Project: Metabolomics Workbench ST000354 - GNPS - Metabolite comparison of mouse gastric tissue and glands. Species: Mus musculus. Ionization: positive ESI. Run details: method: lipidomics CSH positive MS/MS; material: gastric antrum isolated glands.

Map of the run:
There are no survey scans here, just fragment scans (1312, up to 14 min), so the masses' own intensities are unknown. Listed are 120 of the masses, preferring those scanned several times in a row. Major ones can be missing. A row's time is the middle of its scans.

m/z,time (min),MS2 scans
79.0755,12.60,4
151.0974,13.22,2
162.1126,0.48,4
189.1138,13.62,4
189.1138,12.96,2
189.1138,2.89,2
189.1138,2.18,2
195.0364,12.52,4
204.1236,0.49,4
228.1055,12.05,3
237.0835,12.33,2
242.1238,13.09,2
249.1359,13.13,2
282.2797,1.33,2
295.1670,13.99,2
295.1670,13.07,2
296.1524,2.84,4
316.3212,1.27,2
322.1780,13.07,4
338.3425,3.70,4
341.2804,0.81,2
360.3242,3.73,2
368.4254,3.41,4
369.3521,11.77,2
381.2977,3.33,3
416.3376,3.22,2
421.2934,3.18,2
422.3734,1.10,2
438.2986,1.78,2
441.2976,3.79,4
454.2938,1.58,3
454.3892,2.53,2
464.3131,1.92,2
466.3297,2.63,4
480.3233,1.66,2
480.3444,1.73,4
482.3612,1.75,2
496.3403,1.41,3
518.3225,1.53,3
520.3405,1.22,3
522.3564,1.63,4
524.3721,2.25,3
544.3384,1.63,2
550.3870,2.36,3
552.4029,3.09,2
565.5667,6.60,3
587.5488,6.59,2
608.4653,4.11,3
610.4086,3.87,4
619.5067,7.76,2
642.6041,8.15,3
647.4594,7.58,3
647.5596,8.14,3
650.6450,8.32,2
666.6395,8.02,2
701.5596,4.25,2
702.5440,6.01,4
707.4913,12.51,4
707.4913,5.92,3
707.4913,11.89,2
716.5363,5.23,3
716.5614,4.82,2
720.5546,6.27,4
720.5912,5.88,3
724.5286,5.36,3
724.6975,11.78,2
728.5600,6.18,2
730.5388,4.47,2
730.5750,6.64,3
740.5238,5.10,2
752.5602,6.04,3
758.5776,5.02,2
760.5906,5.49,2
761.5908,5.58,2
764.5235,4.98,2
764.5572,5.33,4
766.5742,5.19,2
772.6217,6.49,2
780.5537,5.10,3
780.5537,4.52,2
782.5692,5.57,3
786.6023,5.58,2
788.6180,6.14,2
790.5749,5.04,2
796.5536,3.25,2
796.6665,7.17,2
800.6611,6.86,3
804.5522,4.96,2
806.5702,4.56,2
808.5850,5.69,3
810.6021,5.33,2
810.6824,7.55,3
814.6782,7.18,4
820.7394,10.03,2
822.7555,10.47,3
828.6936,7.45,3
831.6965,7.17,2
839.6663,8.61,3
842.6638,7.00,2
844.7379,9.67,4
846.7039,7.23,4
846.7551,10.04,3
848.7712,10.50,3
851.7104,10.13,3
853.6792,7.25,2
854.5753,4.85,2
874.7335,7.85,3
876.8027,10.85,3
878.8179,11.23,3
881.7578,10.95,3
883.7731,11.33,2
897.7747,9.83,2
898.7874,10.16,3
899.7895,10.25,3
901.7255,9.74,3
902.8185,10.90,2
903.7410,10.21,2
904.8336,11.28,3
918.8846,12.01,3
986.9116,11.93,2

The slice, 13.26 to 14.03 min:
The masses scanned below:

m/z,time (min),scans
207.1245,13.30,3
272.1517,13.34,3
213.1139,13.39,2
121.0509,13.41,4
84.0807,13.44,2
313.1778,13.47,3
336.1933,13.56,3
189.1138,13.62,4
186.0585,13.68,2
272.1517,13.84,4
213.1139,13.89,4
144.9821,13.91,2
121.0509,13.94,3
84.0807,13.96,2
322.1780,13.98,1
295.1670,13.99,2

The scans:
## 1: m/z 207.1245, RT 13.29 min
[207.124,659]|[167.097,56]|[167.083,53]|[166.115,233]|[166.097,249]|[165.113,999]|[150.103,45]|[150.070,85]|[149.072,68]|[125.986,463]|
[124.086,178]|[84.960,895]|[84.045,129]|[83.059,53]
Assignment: Tentative composition C10H15N4O+. A better scan would help confirm this.

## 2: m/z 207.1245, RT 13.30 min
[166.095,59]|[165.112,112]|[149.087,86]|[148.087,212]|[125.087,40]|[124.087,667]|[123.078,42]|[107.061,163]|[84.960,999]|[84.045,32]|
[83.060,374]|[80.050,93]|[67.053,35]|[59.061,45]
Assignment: Composition C10H15N4O+; not identified further.
Annotated peaks:
  148.087 = C8H10N3+ (loss of C2H5NO)
  124.087 = C6H10N3+ (loss of C4H5NO)
  107.061 = C6H7N2+ (loss of C4H8N2O)
  83.060 = C4H7N2+ (loss of C6H8N2O)
  80.050 = C5H6N+ (loss of C5H9N3O)
  59.061 = C2H7N2+ (loss of C8H8N2O)

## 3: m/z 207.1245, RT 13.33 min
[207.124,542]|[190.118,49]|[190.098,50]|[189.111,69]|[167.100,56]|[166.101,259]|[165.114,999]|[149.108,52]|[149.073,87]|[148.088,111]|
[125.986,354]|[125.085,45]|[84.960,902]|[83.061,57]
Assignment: Tentative composition C10H15N4O+. A better scan would help confirm this.

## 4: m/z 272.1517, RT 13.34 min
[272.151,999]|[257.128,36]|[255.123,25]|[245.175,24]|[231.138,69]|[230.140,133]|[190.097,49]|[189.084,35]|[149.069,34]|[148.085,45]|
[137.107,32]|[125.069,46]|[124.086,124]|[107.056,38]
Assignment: Neutral losses: C2H2O to 230.140. Low-mass fragments fit 137.107 C8H13N2+.

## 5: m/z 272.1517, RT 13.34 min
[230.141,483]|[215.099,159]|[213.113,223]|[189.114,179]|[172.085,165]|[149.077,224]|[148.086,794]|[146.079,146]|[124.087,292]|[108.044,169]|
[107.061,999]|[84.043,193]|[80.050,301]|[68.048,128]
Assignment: Neutral losses: C2H2O to 230.141. Candidate ion formulas, none certain: C14H18N5O+, score 0.65. Top candidate: [M+H]+ of C14H17N5O. If C14H18N5O+: assigned ions: 213.113 C12H13N4+, 189.114 C10H13N4+, 148.086 C8H10N3+, 124.087 C6H10N3+, 108.044 C6H6NO+, 107.061 C6H7N2+, 80.050 C5H6N+.

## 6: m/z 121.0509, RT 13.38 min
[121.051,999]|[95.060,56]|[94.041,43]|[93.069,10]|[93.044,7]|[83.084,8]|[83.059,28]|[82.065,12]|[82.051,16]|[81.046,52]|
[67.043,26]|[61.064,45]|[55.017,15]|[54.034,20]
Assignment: Tentative composition C5H5N4+.

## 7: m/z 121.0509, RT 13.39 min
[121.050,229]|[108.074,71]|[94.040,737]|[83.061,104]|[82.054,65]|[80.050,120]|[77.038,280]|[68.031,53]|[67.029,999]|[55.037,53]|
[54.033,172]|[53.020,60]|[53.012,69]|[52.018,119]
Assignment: Likely formula C5H4N4 ([M+H]+, ion C5H5N4+). A better scan would help confirm this.
Annotated peaks:
  121.050 = C5H5N4+ (precursor)
  94.040 = C4H4N3+ (loss of HCN)
  67.029 = C3H3N2+ (loss of C2H2N2)
  54.033 = C3H4N+ (loss of C2HN3)
  52.018 = C3H2N+ (loss of C2H3N3)
Ranked candidates for C5H4N4 [M+H]+:
  Purine, c1ncc2nc[nH]c2n1 24%
  2H-imidazo[4,5-b]pyrazine, c1cnc2c(n1)=NCN=2 3%
  1H-pyrrolo[2,3-d]imidazol-5-imine, N=C1C=c2[nH]cnc2=N1 3%
  other 70%

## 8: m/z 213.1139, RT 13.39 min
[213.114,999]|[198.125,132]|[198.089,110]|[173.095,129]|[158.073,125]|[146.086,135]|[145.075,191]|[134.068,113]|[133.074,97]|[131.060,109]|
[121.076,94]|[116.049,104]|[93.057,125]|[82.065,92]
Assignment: Tentative composition C12H13N4+.
Annotated peaks:
  213.114 = C12H13N4+ (precursor)
  198.089 = C11H10N4+•
  173.095 = C10H11N3+•
  145.075 = C9H9N2+ (loss of C3H4N2)
  131.060 = C8H7N2+ (loss of C4H6N2)
  121.076 = C7H9N2+ (loss of C5H4N2)
  116.049 = C8H6N+ (loss of C4H7N3)
  93.057 = C6H7N+•
  82.065 = C5H8N+ (loss of C7H5N3)

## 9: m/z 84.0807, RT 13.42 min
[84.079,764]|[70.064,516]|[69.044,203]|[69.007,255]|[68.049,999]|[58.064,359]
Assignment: Composition C5H10N+; not identified further.
Annotated peaks:
  68.049 = C4H6N+ (loss of CH4)
  58.064 = C3H8N+ (loss of C2H2)

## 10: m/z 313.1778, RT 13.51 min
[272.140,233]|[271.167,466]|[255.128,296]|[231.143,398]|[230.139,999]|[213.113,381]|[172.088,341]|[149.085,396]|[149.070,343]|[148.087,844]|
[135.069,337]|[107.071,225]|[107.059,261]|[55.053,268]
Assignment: Neutral losses: C2H2O to 271.167. Low-mass fragments fit 148.087 C8H10N3+, 107.071 C4H11O3+.

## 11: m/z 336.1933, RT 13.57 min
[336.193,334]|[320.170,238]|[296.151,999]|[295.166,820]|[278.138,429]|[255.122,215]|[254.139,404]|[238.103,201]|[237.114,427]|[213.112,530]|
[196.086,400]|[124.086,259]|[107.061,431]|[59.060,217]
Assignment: Tentative composition C18H22N7+. A better scan would help confirm this.

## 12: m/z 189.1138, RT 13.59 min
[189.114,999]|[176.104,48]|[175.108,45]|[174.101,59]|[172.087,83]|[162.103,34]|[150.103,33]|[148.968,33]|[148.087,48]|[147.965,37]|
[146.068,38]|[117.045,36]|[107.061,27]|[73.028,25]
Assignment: Tentative composition C10H13N4+.

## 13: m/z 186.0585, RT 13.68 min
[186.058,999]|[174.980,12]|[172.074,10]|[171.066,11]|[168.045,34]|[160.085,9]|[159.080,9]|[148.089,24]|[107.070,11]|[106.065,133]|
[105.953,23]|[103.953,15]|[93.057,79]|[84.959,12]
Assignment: Likely formula C8H11NO2S ([M+H]+, ion C8H12NO2S+). Class: Pyridines and derivatives. A better scan would help confirm this.
Annotated peaks:
  186.058 = C8H12NO2S+ (precursor)
  106.065 = C7H8N+ (loss of CH4O2S)
  93.057 = C6H7N+•

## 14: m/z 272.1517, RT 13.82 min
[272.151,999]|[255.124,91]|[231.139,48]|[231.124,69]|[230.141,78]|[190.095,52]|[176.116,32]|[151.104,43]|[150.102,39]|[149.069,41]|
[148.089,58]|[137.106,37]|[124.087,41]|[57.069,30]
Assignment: Neutral losses: NH3 to 255.124, C2H2O to 230.141. Candidate ion formulas, none certain: C14H18N5O+, score 0.69. Top candidate: [M+H]+ of C14H17N5O. If C14H18N5O+: fragment formulas: 255.124 C14H15N4O+, 231.124 C12H15N4O+, 150.102 C8H12N3+, 137.106 C8H13N2+, 124.087 C6H10N3+, 57.069 C4H9+.

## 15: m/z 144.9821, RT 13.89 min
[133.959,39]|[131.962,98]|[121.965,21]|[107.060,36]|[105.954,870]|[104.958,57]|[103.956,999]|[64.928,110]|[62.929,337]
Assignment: Likely inorganic or metal-containing ion.

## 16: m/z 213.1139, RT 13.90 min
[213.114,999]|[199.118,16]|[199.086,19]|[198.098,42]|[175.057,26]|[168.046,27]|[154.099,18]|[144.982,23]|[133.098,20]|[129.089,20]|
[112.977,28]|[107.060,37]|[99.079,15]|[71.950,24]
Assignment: Tentative composition C12H13N4+. May be an in-source fragment.

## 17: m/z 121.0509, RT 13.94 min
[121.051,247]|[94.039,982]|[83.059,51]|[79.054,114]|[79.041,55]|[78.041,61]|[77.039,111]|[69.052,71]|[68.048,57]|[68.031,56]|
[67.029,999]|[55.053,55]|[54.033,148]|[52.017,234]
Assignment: Tentative composition C5H5N4+. A better scan would help confirm this.
Annotated peaks:
  121.051 = C5H5N4+ (precursor)
  94.039 = C4H4N3+ (loss of HCN)
  67.029 = C3H3N2+ (loss of C2H2N2)
  54.033 = C3H4N+ (loss of C2HN3)
  52.017 = C3H2N+ (loss of C2H3N3)

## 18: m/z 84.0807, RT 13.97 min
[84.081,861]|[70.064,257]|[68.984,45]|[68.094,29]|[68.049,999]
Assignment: Tentative composition C5H10N+.
Annotated peaks:
  84.081 = C5H10N+ (precursor)
  68.049 = C4H6N+ (loss of CH4)

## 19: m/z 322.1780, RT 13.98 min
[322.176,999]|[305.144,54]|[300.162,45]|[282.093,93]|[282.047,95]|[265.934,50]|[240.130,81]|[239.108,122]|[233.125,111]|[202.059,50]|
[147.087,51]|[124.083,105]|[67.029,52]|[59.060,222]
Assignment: Low-mass fragments fit 67.029 C3H3N2+, 59.060 C2H7N2+.

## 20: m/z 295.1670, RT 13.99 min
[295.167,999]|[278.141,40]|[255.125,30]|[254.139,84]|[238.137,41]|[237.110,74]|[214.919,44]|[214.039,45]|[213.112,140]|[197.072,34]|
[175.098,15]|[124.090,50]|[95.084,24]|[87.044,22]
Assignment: Tentative composition C16H19N6+.

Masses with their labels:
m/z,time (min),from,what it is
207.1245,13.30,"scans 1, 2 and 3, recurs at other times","tentatively C10H15N4O+ (perhaps background, or a peak's tail)"
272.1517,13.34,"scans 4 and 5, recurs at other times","unknown (perhaps background, or a peak's tail)"
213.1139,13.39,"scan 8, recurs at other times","tentatively C12H13N4+ (perhaps background, or a peak's tail)"
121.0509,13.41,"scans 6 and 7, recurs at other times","probably C5H4N4 [M+H]+ (perhaps background, or a peak's tail)"
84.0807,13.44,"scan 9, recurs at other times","C5H10N+ (perhaps background, or a peak's tail)"
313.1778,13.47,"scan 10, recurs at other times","unknown (perhaps background, or a peak's tail)"
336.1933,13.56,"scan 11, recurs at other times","tentatively C18H22N7+ (perhaps background, or a peak's tail)"
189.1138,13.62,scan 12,tentatively C10H13N4+
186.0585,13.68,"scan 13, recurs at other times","probably C8H11NO2S [M+H]+ (perhaps background, or a peak's tail)"
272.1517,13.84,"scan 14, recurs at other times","unknown (perhaps background, or a peak's tail)"
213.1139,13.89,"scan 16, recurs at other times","tentatively C12H13N4+ (perhaps background, or a peak's tail)"
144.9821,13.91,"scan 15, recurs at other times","probably an inorganic or metal-containing ion (perhaps background, or a peak's tail)"
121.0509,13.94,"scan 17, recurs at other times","tentatively C5H5N4+ (perhaps background, or a peak's tail)"
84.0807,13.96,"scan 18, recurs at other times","tentatively C5H10N+ (perhaps background, or a peak's tail)"
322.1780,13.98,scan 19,unknown
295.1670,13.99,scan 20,tentatively C16H19N6+